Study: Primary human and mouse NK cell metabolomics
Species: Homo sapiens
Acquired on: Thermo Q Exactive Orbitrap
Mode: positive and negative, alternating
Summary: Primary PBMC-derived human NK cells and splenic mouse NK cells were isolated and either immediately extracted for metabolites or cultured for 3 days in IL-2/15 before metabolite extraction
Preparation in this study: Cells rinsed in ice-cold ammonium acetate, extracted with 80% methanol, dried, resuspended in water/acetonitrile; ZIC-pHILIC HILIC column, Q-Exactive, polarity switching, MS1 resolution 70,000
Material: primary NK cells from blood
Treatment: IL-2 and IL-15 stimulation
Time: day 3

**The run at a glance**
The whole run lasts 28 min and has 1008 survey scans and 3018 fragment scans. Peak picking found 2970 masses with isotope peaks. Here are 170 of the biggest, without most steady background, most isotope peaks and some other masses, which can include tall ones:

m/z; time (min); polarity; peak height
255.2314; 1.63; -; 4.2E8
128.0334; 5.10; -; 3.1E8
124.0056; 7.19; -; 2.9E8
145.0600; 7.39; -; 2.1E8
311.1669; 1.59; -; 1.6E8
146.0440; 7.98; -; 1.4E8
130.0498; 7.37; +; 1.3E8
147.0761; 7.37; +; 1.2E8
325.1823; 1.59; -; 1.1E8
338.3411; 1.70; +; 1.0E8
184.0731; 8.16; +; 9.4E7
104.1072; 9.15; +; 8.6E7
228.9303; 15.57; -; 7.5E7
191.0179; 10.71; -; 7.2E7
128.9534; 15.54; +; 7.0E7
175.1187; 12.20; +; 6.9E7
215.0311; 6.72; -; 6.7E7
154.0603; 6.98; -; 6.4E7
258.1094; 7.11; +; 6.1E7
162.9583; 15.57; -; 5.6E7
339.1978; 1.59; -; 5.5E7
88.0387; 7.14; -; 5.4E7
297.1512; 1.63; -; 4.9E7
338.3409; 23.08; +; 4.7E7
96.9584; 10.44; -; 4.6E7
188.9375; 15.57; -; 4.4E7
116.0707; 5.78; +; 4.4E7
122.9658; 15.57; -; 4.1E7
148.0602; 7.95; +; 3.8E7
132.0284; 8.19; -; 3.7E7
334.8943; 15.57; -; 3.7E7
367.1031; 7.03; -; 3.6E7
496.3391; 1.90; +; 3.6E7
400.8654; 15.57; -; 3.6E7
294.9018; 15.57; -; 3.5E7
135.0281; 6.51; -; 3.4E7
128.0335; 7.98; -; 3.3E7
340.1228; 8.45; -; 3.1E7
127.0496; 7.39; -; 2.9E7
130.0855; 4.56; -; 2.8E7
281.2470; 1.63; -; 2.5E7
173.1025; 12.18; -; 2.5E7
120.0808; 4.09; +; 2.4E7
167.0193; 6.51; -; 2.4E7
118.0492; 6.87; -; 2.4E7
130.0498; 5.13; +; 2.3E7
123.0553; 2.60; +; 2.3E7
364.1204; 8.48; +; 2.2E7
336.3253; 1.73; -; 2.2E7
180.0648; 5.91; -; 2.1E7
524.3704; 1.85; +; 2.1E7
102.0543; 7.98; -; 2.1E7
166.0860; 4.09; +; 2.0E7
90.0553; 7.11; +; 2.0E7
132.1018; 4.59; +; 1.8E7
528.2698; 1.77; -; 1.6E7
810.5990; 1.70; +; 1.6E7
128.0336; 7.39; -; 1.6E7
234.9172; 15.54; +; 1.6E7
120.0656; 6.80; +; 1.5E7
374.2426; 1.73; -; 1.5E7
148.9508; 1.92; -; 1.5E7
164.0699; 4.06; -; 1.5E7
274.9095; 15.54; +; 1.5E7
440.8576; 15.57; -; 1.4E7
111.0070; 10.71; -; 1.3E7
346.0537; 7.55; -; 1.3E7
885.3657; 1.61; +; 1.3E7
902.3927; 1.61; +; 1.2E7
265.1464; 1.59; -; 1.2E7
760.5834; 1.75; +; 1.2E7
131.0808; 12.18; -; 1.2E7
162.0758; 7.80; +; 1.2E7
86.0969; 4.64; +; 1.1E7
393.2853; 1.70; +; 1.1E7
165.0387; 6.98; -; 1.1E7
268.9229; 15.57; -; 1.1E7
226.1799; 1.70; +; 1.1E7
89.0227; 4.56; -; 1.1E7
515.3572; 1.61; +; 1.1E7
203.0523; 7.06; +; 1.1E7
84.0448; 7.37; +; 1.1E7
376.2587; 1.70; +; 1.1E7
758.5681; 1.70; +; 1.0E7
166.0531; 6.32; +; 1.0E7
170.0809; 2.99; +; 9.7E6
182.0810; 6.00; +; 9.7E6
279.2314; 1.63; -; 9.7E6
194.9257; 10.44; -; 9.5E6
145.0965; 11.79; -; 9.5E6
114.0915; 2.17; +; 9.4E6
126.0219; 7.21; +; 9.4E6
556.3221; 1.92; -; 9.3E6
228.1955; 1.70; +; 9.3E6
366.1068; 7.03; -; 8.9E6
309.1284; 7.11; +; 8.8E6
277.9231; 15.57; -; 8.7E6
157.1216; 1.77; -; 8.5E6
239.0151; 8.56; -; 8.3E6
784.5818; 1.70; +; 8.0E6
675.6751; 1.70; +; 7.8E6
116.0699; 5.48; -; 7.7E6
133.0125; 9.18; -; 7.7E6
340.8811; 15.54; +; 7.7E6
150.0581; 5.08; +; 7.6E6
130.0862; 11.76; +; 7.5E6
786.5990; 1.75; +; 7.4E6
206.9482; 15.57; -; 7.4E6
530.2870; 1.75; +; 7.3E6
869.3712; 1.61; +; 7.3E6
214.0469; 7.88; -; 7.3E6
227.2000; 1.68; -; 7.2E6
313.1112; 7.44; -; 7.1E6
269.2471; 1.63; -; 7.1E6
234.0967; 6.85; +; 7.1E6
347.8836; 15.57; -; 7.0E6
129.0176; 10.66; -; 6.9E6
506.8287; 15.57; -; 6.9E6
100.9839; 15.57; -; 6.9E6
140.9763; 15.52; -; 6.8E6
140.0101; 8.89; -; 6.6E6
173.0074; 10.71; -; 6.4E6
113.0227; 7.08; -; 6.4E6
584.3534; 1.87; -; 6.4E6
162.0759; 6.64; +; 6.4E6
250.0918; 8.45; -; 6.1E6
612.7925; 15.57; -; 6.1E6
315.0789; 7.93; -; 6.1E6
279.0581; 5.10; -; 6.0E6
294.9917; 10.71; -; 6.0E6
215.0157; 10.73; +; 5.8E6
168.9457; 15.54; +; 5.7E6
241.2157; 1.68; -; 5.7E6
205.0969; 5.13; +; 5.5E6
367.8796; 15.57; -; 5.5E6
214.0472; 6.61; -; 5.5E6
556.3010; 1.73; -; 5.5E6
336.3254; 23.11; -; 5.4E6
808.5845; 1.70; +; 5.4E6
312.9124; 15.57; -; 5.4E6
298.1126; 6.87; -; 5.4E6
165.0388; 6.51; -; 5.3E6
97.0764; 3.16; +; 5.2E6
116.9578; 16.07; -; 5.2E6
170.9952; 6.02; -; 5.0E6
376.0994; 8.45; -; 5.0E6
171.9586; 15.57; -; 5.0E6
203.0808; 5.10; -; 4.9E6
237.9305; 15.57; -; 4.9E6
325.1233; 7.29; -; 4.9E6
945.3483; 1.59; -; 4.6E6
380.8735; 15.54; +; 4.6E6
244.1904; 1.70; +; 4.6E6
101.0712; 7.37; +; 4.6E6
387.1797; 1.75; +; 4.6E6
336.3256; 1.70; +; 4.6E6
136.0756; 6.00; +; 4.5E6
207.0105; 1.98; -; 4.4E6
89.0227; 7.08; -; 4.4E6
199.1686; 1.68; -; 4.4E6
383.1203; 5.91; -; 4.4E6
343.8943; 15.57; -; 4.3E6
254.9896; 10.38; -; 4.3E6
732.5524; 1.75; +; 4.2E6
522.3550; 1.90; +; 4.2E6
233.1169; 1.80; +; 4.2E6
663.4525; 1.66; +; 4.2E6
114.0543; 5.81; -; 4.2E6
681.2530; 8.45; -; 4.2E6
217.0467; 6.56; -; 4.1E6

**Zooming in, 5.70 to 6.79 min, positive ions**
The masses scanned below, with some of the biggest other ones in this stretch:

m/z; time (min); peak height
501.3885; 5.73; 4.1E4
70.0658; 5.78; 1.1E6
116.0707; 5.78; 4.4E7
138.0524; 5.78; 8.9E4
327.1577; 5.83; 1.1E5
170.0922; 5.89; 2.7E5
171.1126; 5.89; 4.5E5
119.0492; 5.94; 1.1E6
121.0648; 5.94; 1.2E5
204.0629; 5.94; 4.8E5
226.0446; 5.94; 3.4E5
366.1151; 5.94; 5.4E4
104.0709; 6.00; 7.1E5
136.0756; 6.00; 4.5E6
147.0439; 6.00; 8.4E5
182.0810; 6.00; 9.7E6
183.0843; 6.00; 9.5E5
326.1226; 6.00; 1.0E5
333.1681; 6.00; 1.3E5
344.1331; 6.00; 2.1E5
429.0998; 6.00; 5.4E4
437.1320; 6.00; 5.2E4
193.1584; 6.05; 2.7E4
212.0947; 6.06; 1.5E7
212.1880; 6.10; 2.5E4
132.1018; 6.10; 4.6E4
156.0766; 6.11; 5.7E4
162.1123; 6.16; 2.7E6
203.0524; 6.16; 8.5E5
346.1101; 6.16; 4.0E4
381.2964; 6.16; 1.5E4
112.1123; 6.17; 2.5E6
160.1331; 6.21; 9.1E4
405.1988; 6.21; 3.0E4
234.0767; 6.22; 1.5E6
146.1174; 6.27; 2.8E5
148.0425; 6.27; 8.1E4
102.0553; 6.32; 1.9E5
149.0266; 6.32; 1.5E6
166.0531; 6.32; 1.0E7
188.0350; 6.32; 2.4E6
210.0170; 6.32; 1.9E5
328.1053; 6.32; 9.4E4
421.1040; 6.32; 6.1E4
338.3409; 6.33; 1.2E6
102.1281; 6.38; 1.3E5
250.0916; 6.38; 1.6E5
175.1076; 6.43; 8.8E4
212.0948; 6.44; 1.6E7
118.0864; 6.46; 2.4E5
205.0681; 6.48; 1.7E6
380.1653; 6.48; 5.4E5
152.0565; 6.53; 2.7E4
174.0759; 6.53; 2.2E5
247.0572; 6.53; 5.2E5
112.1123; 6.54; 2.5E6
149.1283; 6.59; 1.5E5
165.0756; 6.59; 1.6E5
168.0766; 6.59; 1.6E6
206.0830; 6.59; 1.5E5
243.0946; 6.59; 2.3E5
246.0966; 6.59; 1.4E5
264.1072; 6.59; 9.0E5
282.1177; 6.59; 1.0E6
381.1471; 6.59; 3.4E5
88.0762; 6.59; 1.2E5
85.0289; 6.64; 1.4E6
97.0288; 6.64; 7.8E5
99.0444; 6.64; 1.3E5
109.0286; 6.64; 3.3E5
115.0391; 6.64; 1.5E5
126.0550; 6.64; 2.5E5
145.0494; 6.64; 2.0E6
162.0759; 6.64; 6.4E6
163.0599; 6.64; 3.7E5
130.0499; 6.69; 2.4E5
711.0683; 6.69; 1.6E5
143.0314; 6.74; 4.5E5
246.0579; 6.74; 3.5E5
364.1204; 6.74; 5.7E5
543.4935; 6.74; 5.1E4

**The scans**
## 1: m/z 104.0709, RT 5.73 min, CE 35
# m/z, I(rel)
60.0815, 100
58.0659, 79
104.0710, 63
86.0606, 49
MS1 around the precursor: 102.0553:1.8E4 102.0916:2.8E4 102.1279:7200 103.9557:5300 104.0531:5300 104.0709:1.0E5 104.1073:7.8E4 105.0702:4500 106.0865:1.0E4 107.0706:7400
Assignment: [M+H]+ of C4H9NO2; probably 3-aminoisobutanoic acid, CC(CN)C(=O)O or a near isomer. Class: Carboxylic acids and derivatives.
Annotated peaks: 58.0659 C3H8N+ loss of CH2O2 | 60.0815 C3H10N+ loss of CO2 | 86.0606 C4H8NO+ loss of H2O | 104.0710 precursor
Candidates for C4H9NO2 [M+H]+, with the chance of each: 3-aminoisobutanoic acid, CC(CN)C(=O)O 0.36 | none of these 0.64

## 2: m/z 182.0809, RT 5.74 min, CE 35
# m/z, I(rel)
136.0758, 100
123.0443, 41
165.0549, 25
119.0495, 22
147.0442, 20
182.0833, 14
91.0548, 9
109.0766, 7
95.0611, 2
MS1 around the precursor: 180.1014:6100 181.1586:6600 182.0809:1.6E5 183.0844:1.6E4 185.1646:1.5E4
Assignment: Putatively Tyrosine (C9H11NO3, [M+H]+): NC(Cc1ccc(O)cc1)C(=O)O Regioisomers cannot be ruled out by MS2. (Organic acids and derivatives / Carboxylic acids and derivatives).
Annotated peaks: 91.0548 C7H7+ loss of C2H5NO3 | 119.0495 C8H7O+ loss of CH5NO2 | 123.0443 C7H7O2+ loss of C2H5NO | 136.0758 C8H10NO+ loss of CH2O2 | 147.0442 C9H7O2+ loss of H2O + NH3 | 165.0549 C9H9O3+ loss of NH3 | 182.0833 precursor

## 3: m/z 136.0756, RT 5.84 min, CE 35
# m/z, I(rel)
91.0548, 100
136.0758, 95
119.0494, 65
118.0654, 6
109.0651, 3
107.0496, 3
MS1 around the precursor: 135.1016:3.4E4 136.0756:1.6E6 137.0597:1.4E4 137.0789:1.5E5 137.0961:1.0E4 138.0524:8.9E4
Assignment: Appears at about the same time as scan 2, which has this ion among its fragments, so it may be a piece formed before the scan. From this scan alone: Ion formula C8H10NO+; adduct and structure open.
Annotated peaks: 91.0548 C7H7+ loss of CH3NO | 118.0654 C8H8N+ loss of H2O | 119.0494 C8H7O+ loss of NH3 | 136.0758 precursor

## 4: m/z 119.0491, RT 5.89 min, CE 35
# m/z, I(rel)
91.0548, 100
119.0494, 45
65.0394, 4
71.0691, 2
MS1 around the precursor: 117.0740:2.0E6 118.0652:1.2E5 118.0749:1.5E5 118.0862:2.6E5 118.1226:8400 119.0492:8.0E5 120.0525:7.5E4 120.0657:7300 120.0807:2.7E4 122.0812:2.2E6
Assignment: Comes out with scan 2, which has this ion among its fragments, so it may be a piece formed before the scan. From this scan alone: Ion formula C8H7O+; adduct and structure open. Possibly formed in the source.
Annotated peaks: 91.0548 C7H7+ loss of CO | 119.0494 precursor

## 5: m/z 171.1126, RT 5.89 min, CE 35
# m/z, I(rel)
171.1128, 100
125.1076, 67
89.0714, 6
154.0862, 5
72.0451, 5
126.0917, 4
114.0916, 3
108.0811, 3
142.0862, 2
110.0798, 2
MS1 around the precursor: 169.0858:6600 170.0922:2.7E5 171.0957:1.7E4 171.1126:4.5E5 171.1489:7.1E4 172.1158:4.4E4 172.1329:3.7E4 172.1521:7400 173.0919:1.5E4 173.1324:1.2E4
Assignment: Ion formula C8H15N2O2+; adduct and structure open.
Annotated peaks: 72.0451 C3H6NO+ loss of C5H9NO | 89.0714 C3H9N2O+ loss of C5H6O | 108.0811 C7H10N+ loss of CH5NO2 | 114.0916 C6H12NO+ loss of C2H3NO | 125.1076 C7H13N2+ loss of CH2O2 | 126.0917 C7H12NO+ loss of CH3NO | 154.0862 C8H12NO2+ loss of NH3 | 171.1128 precursor

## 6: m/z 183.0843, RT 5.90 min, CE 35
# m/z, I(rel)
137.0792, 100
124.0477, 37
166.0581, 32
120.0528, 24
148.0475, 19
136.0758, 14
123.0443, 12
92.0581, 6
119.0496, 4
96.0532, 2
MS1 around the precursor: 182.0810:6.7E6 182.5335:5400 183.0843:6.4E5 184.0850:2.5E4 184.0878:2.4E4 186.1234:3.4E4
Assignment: Ion formula C9H12NO3+; adduct and structure open. What was isolated is the M+1 isotope of that ion.

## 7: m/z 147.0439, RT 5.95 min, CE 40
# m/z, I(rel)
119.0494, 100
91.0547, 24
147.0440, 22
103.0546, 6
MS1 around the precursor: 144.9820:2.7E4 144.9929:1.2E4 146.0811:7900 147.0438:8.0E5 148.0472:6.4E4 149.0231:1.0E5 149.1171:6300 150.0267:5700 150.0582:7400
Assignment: This mass peaks at the same time as that of scan 2, whose fragments include this mass, so it may be a piece formed before the scan. From this scan alone: Ion formula C9H7O2+; adduct and structure open.
Annotated peaks: 91.0547 C7H7+ loss of C2O2 | 103.0546 C8H7+ loss of CO2 | 119.0494 C8H7O+ loss of CO | 147.0440 precursor

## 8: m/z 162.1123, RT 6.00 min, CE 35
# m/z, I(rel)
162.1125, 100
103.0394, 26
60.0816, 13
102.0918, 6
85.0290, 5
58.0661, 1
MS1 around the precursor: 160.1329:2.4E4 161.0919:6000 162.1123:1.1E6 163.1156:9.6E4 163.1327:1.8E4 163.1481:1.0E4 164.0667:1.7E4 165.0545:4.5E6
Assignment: Ion formula C7H16NO3+; adduct and structure open.
Annotated peaks: 60.0816 C3H10N+ | 85.0290 C4H5O2+ | 102.0918 C5H12NO+ loss of C2H4O2 | 103.0394 C4H7O3+ loss of C3H9N | 162.1125 precursor

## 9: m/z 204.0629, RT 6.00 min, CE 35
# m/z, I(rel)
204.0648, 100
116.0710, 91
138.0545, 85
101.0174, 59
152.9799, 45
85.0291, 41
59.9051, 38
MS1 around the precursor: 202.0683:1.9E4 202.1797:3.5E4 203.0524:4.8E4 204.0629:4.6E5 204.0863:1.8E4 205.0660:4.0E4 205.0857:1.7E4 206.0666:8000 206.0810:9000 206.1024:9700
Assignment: This mass peaks at the same time as that of scan 2, and the two masses fit one molecule, C9H11NO3, as [M+H]+ there and [M+Na]+ here. That would make the ion C9H11NNaO3+.
Annotated peaks: 85.0291 C4H5O2+ | 116.0710 C5H10NO2+ loss of C4HNaO | 138.0545 C7H8NO2+ loss of C2H3NaO | 204.0648 precursor

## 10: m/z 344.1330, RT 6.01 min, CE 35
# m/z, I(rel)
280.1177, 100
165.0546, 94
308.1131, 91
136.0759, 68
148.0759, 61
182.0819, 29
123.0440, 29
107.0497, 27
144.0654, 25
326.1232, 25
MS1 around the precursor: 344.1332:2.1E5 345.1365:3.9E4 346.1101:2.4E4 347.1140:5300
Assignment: [M+H]+ of C15H21NO8; probably N-Fructosyl tyrosine, O=C(O)C(Cc1ccc(O)cc1)NCC1(O)OC(CO)C(O)C1O or a near isomer. Class: Carboxylic acids and derivatives.
Annotated peaks: 107.0497 C7H7O+ | 123.0440 C7H7O2+ | 136.0759 C8H10NO+ | 144.0654 C6H10NO3+ | 148.0759 C9H10NO+ | 165.0546 C9H9O3+ | 182.0819 C9H12NO3+ | 280.1177 C14H18NO5+ loss of CH2O2 + H2O | 308.1131 C15H18NO6+ loss of 2 H2O | 326.1232 C15H20NO7+ loss of H2O
Candidates for C15H21NO8 [M+H]+, with the chance of each: N-(1-deoxy-fructopyranos-1-yl)-tyrosine betaine, O=C(O)C(Cc1ccc(O)cc1)NCC1(O)OCC(O)C(O)C1O 0.16 | N-Fructosyl tyrosine, O=C(O)C(Cc1ccc(O)cc1)NCC1(O)OC(CO)C(O)C1O 0.16 | O=C(O)C(Cc1ccc(O)cc1)NCC(=O)C(O)C(O)C(O)CO 0.04 | none of these 0.64

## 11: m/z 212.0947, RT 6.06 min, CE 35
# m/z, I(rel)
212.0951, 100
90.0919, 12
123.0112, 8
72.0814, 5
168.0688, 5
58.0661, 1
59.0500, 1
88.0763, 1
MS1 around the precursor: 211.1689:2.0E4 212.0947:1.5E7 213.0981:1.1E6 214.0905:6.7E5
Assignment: Ion formula C7H18NO4S+; adduct and structure open. Class: Organic sulfonic acids and derivatives.
Annotated peaks: 58.0661 C3H8N+ | 59.0500 C3H7O+ | 72.0814 C4H10N+ | 88.0763 C4H10NO+ | 90.0919 C4H12NO+ | 123.0112 C3H7O3S+ loss of C4H11NO | 168.0688 C5H14NO3S+ loss of C2H4O | 212.0951 precursor

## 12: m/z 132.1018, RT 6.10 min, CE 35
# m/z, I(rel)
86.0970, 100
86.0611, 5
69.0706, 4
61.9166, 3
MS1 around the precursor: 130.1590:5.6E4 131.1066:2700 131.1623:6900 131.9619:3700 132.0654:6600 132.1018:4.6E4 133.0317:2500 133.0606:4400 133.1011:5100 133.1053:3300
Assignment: [M+H]+ of C6H13NO2; a weak lead is Isoleucine, CCC(C)C(N)C(=O)O or something close to it. Class: Carboxylic acids and derivatives.
Annotated peaks: 69.0706 C5H9+ loss of CH5NO2 | 86.0611 C4H8NO+ loss of C2H6O | 86.0970 C5H12N+ loss of CH2O2
Candidates for C6H13NO2 [M+H]+, with the chance of each: Isoleucine, CCC(C)C(N)C(=O)O 0.26 | Leucine, CC(C)CC(N)C(=O)O 0.09 | Norleucine, CCCCC(N)C(=O)O 0.03 | none of these 0.62

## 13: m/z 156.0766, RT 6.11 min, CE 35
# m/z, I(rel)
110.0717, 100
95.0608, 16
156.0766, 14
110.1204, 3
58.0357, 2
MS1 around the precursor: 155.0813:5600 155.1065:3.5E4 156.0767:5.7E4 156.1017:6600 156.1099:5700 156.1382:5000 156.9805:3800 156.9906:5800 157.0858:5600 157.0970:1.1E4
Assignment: C6H10N3O2+; most likely C6H9N3O2 as [M+H]+. No structure assigned.
Annotated peaks: 95.0608 C5H7N2+ loss of CH3NO2 | 110.0717 C5H8N3+ loss of CH2O2 | 156.0766 precursor
Candidates for C6H9N3O2 [M+H]+, with the chance of each: histidine, NC(Cc1c[nH]cn1)C(=O)O 0.38 | 3-Imidazolyl-alanine, NC(Cc1ncc[nH]1)C(=O)O 0.07 | Cc1ncc(N)n1CC(=O)O (in silico) 0.05 | none of these 0.50

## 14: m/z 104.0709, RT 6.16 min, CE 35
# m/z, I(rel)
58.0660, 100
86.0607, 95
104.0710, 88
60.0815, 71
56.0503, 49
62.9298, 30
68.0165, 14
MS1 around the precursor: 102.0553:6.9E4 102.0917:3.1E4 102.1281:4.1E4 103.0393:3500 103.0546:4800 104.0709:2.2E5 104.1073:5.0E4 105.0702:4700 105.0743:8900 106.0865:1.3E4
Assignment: C4H10NO2+; most likely C4H9NO2 as [M+H]+. No structure assigned.
Annotated peaks: 56.0503 C3H6N+ loss of CH4O2 | 58.0660 C3H8N+ loss of CH2O2 | 60.0815 C3H10N+ loss of CO2 | 86.0607 C4H8NO+ loss of H2O | 104.0710 precursor

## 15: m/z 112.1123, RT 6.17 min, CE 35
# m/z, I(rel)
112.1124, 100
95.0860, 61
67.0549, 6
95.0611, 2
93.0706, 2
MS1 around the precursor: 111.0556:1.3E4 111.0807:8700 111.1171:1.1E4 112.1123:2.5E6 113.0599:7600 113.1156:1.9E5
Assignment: Ion formula C7H14N+; adduct and structure open.
Annotated peaks: 67.0549 C5H7+ loss of C2H7N | 95.0860 C7H11+ loss of NH3 | 112.1124 precursor

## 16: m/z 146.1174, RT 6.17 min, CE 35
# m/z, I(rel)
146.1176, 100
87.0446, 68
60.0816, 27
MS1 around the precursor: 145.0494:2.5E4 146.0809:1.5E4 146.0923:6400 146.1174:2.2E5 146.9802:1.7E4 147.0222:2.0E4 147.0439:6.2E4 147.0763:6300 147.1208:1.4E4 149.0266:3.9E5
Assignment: Ion formula C7H16NO2+; adduct and structure open.
Annotated peaks: 60.0816 C3H10N+ loss of C4H6O2 | 87.0446 C4H7O2+ loss of C3H9N | 146.1176 precursor
Candidates for C7H16NO2 [M]+, with the chance of each: Acetylcholine, CC(=O)OCC[N+](C)(C)C 0.13 | Deoxycarnitine, C[N+](C)(C)CCCC(=O)O 0.08 | oxapropanium, C[N+](C)(C)CC1COCO1 0.04 | CCC(=O)OC[N+](C)(C)C (in silico) 0.03 | none of these 0.72

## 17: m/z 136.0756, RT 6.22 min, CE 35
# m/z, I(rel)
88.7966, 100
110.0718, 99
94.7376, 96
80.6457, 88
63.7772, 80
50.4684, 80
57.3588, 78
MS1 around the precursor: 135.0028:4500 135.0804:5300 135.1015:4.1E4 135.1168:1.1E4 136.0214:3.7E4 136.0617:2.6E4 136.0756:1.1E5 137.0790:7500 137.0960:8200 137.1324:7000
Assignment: This mass peaks at the same time as that of scan 2, which has this ion among its fragments, so it may be a piece broken off in the ion source. Going by this scan only: Ion formula C8H10NO+; adduct and structure open. Possibly formed in the source. Much of the strong signal is not assigned to this ion.

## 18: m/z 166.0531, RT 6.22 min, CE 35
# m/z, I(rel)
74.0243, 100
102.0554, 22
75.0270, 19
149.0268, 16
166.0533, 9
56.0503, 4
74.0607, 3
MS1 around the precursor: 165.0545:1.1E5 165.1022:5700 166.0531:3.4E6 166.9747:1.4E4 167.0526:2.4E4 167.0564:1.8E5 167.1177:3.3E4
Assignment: C5H11NO3S, seen as [M+H]+. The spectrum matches Methionine sulfoxide, CS(=O)CCC(N)C(=O)O (MSI level 2).
Annotated peaks: 56.0503 C3H6N+ | 74.0243 C2H4NO2+ loss of C3H8OS | 74.0607 C3H8NO+ loss of C2H4O2S | 102.0554 C4H8NO2+ loss of CH4OS | 149.0268 C5H9O3S+ loss of NH3 | 166.0533 precursor

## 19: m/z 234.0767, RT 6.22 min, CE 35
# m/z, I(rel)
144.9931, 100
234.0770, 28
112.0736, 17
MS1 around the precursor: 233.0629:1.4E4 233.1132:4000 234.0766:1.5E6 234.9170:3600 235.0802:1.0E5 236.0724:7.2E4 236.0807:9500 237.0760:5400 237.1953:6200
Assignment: C7H17NNaO4S+; most likely C7H17NO4S as [M+Na]+. No structure assigned. Class: Organic sulfonic acids and derivatives.
Annotated peaks: 112.0736 C4H11NNaO+ | 144.9931 C3H6NaO3S+ loss of C4H11NO | 234.0770 precursor
Candidates for C7H17NO4S [M+Na]+, with the chance of each: C[N+](C)(CCO)CCCS(=O)(=O)[O-] 0.33 | none of these 0.67

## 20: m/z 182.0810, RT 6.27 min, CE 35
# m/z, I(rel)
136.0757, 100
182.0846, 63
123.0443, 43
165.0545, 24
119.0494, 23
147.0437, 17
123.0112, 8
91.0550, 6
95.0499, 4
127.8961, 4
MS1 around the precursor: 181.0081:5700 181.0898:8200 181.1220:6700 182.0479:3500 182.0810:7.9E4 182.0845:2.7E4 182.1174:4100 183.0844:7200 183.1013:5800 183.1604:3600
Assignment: C9H11NO3, seen as [M+H]+. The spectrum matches Tyrosine, NC(Cc1ccc(O)cc1)C(=O)O (MSI level 2). Class: Carboxylic acids and derivatives.
Annotated peaks: 91.0550 C7H7+ loss of C2H5NO3 | 95.0499 C6H7O+ loss of C3H5NO2 | 119.0494 C8H7O+ loss of CH5NO2 | 123.0443 C7H7O2+ loss of C2H5NO | 136.0757 C8H10NO+ loss of CH2O2 | 147.0437 C9H7O2+ loss of H2O + NH3 | 165.0545 C9H9O3+ loss of NH3

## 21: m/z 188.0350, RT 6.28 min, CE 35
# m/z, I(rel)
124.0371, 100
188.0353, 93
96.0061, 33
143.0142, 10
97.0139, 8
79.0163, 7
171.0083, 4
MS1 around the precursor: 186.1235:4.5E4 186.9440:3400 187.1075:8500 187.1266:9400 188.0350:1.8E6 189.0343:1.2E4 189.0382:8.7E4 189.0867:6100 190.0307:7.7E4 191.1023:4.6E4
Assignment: Elutes with scan 18, and the two masses fit one molecule, C5H11NO3S, as [M+H]+ there and [M+Na]+ here. Best structure, with high confidence: Methionine sulfoxide, C[S+]([O-])CCC(N)C(=O)O (C5H11NO3S, [M+Na]+). Class: Carboxylic acids and derivatives.
Annotated peaks: 79.0163 C3H4NaO+ | 96.0061 C2H3NNaO2+ loss of C3H8OS | 124.0371 C4H7NNaO2+ loss of CH4OS | 143.0142 C4H8NaO2S+ loss of CH3NO | 171.0083 C5H8NaO3S+ loss of NH3 | 188.0353 precursor
Candidates for C5H11NO3S [M+Na]+, with the chance of each: Methionine sulfoxide, C[S+]([O-])CCC(N)C(=O)O 0.93 | none of these 0.07

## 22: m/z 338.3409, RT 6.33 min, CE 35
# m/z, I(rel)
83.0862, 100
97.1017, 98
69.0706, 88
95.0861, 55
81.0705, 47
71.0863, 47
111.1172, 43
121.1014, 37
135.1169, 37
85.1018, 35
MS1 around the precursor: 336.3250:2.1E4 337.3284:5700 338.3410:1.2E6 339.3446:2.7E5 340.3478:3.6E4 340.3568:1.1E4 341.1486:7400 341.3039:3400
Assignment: C22H44NO+; most likely C22H43NO as [M+H]+. No structure assigned.
Annotated peaks: 69.0706 C5H9+ | 71.0863 C5H11+ | 81.0705 C6H9+ | 83.0862 C6H11+ | 85.1018 C6H13+ | 95.0861 C7H11+ | 97.1017 C7H13+ | 111.1172 C8H15+ | 121.1014 C9H13+ | 135.1169 C10H15+

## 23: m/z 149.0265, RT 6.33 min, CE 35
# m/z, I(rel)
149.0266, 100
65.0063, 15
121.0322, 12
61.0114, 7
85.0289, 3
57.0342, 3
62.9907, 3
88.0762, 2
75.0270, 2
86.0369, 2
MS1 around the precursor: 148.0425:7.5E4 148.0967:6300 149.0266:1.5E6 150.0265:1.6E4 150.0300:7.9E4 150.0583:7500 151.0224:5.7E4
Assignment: Comes out with scan 18, and together they fit one molecule, C5H11NO3S, as [M+H]+ there and [M+H-NH3]+ here. The ion is then C5H9O3S+.
Annotated peaks: 57.0342 C3H5O+ loss of C2H4O2S | 61.0114 C2H5S+ loss of C3H4O3 | 62.9907 CH3OS+ loss of C4H6O2 | 65.0063 CH5OS+ loss of C4H4O2 | 75.0270 C3H7S+ loss of C2H2O3 | 85.0289 C4H5O2+ loss of CH4OS | 121.0322 C4H9O2S+ loss of CO | 149.0266 precursor

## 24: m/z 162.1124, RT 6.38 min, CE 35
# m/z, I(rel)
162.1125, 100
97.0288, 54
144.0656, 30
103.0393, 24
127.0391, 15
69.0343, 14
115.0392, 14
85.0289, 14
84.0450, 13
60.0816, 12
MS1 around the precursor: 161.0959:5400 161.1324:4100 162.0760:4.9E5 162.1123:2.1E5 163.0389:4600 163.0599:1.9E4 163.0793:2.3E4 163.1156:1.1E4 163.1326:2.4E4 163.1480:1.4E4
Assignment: Ion formula C7H16NO3+; adduct and structure open. The spectrum may be mixed.

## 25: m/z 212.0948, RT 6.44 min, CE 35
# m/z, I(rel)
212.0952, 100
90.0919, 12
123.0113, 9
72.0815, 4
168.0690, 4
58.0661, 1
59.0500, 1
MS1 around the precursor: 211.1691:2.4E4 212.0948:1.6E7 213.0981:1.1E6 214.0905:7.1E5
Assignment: Ion formula C7H18NO4S+; adduct and structure open. Class: Organic sulfonic acids and derivatives.
Annotated peaks: 58.0661 C3H8N+ | 59.0500 C3H7O+ | 72.0815 C4H10N+ | 90.0919 C4H12NO+ | 123.0113 C3H7O3S+ loss of C4H11NO | 168.0690 C5H14NO3S+ loss of C2H4O | 212.0952 precursor

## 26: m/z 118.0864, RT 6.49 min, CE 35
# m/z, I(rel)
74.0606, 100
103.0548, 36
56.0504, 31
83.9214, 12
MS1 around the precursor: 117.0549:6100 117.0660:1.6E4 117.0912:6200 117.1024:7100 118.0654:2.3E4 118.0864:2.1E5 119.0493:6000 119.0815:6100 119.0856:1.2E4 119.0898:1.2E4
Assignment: Ion formula C5H12NO2+; adduct and structure open.
Annotated peaks: 56.0504 C3H6N+ loss of C2H6O2 | 74.0606 C3H8NO+ loss of C2H4O

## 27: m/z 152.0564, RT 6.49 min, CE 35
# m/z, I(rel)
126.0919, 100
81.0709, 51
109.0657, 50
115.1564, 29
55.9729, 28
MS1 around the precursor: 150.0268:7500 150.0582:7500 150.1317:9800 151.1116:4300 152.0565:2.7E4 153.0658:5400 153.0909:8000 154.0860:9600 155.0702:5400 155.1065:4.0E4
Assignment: Best ion formula, uncertain: C5H6N5O+. Much of the strong signal is not assigned to this ion.

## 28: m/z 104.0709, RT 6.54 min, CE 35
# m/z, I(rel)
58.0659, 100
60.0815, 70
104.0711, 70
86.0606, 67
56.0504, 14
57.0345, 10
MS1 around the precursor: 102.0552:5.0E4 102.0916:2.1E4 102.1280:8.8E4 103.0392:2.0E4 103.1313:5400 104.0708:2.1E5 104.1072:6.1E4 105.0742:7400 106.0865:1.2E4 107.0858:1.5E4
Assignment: [M+H]+ of C4H9NO2; probably 3-aminoisobutanoic acid, CC(CN)C(=O)O or a near isomer. Class: Carboxylic acids and derivatives.
Annotated peaks: 56.0504 C3H6N+ loss of CH4O2 | 57.0345 C3H5O+ loss of CH5NO | 58.0659 C3H8N+ loss of CH2O2 | 60.0815 C3H10N+ loss of CO2 | 86.0606 C4H8NO+ loss of H2O | 104.0711 precursor
Candidates for C4H9NO2 [M+H]+, with the chance of each: 3-aminoisobutanoic acid, CC(CN)C(=O)O 0.36 | none of these 0.64

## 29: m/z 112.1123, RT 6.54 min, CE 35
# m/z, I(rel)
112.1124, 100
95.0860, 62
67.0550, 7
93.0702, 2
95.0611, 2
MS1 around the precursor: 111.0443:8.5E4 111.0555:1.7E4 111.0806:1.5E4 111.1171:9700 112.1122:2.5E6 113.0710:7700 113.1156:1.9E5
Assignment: Ion formula C7H14N+; adduct and structure open.
Annotated peaks: 67.0550 C5H7+ loss of C2H7N | 95.0860 C7H11+ loss of NH3 | 112.1124 precursor

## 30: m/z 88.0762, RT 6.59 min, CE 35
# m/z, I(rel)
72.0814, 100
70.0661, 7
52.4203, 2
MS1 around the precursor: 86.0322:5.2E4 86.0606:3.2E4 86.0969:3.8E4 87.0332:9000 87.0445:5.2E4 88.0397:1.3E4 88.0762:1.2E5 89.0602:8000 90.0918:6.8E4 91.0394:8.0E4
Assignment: Ion formula C4H10NO+; adduct and structure open.

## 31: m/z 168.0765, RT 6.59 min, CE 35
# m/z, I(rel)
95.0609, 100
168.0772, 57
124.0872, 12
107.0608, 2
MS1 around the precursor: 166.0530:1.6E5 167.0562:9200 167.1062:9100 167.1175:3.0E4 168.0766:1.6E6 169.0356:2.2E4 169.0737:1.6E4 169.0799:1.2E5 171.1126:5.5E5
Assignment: Likely Spinacine, O=C(O)C1Cc2[nH]cnc2CN1 (C7H9N3O2, [M+H]+). Class: Carboxylic acids and derivatives.
Annotated peaks: 95.0609 C5H7N2+ loss of C2H3NO2 | 124.0872 C6H10N3+ loss of CO2 | 168.0772 precursor
Candidates for C7H9N3O2 [M+H]+, with the chance of each: Spinacine, O=C(O)C1Cc2[nH]cnc2CN1 0.86 | none of these 0.14

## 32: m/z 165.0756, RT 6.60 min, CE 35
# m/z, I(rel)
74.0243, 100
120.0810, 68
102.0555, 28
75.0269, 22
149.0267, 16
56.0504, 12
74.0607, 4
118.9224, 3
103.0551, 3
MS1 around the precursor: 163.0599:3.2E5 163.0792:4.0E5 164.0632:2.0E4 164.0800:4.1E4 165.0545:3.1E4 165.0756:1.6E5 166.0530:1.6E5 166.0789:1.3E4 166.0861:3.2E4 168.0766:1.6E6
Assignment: Small ions: 102.0555 C4H8NO2+, 56.0504 C3H6N+. Formula: undetermined. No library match.

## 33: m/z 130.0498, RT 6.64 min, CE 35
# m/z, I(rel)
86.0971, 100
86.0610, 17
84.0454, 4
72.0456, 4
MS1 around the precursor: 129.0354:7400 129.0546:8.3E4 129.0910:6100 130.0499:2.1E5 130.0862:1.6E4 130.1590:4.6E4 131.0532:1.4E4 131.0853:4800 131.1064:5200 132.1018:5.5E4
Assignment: Best ion formula, uncertain: C5H8NO3+. Much of the strong signal is not assigned to this ion.

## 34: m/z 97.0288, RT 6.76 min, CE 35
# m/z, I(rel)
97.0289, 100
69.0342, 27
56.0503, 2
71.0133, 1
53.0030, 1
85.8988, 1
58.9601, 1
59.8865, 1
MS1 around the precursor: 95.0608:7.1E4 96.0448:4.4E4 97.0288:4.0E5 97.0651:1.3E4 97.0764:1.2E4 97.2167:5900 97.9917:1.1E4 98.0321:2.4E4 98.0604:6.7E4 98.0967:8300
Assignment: Best ion formula, uncertain: C5H5O2+. Possibly formed in the source.
Annotated peaks: 69.0342 C4H5O+ loss of CO | 71.0133 C3H3O2+ loss of C2H2 | 97.0289 precursor

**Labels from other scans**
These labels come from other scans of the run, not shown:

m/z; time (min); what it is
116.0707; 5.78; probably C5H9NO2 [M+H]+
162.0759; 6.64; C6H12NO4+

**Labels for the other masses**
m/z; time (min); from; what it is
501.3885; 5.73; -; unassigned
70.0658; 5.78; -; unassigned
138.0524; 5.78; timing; probably [M+Na]+ of the molecule that gives 116.0707 (C5H9NO2)
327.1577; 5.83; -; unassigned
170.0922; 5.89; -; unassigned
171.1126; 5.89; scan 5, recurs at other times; C8H15N2O2+ (perhaps background, or a peak's tail)
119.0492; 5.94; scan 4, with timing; C8H7O+, probably an in-source fragment of the molecule that gives 182.0810 (putatively Tyrosine)
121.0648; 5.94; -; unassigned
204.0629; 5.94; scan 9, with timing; probably [M+Na]+ of the molecule that gives 182.0810 (putatively Tyrosine)
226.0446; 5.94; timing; probably [M+2Na-H]+ of the molecule that gives 182.0810 (putatively Tyrosine)
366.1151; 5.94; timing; probably [M+Na]+ of the molecule that gives 344.1331 (likely N-Fructosyl tyrosine or an isomer)
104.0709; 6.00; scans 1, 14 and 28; likely 3-aminoisobutanoic acid or an isomer, C4H9NO2 [M+H]+
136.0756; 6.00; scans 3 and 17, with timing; C8H10NO+, probably an in-source fragment of the molecule that gives 182.0810 (putatively Tyrosine)
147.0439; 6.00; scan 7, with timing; C9H7O2+, probably an in-source fragment of the molecule that gives 182.0810 (putatively Tyrosine)
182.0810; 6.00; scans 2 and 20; putatively Tyrosine, C9H11NO3 [M+H]+
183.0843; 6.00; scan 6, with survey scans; probably an isotope peak of 182.0810
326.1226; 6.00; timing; probably [M+H-H2O]+ of the molecule that gives 344.1331 (likely N-Fructosyl tyrosine or an isomer)
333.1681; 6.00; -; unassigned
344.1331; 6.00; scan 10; likely N-Fructosyl tyrosine or an isomer, C15H21NO8 [M+H]+
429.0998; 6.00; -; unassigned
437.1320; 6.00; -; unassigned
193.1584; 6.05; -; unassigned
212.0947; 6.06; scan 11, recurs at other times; C7H18NO4S+ (perhaps background, or a peak's tail)
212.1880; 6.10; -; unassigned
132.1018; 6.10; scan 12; tentatively Isoleucine or an isomer, C6H13NO2 [M+H]+
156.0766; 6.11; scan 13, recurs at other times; probably C6H9N3O2 [M+H]+ (perhaps background, or a peak's tail)
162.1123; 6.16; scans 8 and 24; C7H16NO3+
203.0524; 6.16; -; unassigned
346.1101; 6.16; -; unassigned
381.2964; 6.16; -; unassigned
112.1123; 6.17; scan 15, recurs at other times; C7H14N+ (perhaps background, or a peak's tail)
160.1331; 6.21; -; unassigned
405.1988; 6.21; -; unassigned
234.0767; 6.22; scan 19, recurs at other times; probably C7H17NO4S [M+Na]+ (perhaps background, or a peak's tail)
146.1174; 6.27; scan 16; C7H16NO2+
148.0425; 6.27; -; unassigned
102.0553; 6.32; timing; probably an in-source fragment of the molecule that gives 166.0531 (putatively Methionine sulfoxide)
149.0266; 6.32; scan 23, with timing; probably [M+H-NH3]+ of the molecule that gives 166.0531 (putatively Methionine sulfoxide)
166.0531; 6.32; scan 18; putatively Methionine sulfoxide, C5H11NO3S [M+H]+
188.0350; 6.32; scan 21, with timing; probably [M+Na]+ of the molecule that gives 166.0531 (putatively Methionine sulfoxide)
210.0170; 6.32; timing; probably [M+2Na-H]+ of the molecule that gives 166.0531 (putatively Methionine sulfoxide)
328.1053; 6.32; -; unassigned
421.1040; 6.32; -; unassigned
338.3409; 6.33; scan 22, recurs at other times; probably C22H43NO [M+H]+ (perhaps background, or a peak's tail)
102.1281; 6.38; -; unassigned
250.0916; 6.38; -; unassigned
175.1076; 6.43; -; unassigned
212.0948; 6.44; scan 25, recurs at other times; C7H18NO4S+ (perhaps background, or a peak's tail)
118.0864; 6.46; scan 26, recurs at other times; C5H12NO2+ (perhaps background, or a peak's tail)
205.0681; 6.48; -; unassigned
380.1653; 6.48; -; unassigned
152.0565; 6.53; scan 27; tentatively C5H6N5O+ (the spectrum may be mixed)
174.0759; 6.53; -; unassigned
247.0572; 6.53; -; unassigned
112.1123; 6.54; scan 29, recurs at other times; C7H14N+ (perhaps background, or a peak's tail)
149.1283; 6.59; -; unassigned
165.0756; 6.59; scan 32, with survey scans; probably an isotope peak of 162.0759
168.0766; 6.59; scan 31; likely Spinacine, C7H9N3O2 [M+H]+
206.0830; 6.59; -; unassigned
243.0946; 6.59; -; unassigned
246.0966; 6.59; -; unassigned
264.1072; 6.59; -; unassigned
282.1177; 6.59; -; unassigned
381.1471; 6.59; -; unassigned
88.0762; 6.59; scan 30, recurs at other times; probably C4H10NO+ (perhaps background, or a peak's tail)
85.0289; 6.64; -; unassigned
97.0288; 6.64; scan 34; tentatively C5H5O2+
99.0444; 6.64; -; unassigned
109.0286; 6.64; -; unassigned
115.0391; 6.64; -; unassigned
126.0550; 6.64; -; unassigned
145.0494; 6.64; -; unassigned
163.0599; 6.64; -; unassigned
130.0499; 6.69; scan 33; tentatively C5H8NO3+ (the spectrum may be mixed)
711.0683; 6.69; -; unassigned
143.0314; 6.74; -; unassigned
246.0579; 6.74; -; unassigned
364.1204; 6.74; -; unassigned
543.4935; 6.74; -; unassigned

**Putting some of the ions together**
- At 5.78 min, 2 masses probably come from one molecule, C5H9NO2: 116.0707 [M+H]+ and 138.0524 [M+Na]+.
- At 6.00 min, 6 masses probably come from one molecule, putatively Tyrosine (C9H11NO3): 182.0810 [M+H]+, 204.0629 [M+Na]+, 226.0446 [M+2Na-H]+, 119.0492 fragment, 136.0756 fragment and 147.0439 fragment.
- At 6.00 min, 3 masses probably come from one molecule, likely N-Fructosyl tyrosine or an isomer (C15H21NO8): 344.1331 [M+H]+, 366.1151 [M+Na]+ and 326.1226 [M+H-H2O]+.
- At 6.32 min, 5 masses probably come from one molecule, putatively Methionine sulfoxide (C5H11NO3S): 166.0531 [M+H]+, 188.0350 [M+Na]+, 210.0170 [M+2Na-H]+, 149.0266 [M+H-NH3]+ and 102.0553 fragment.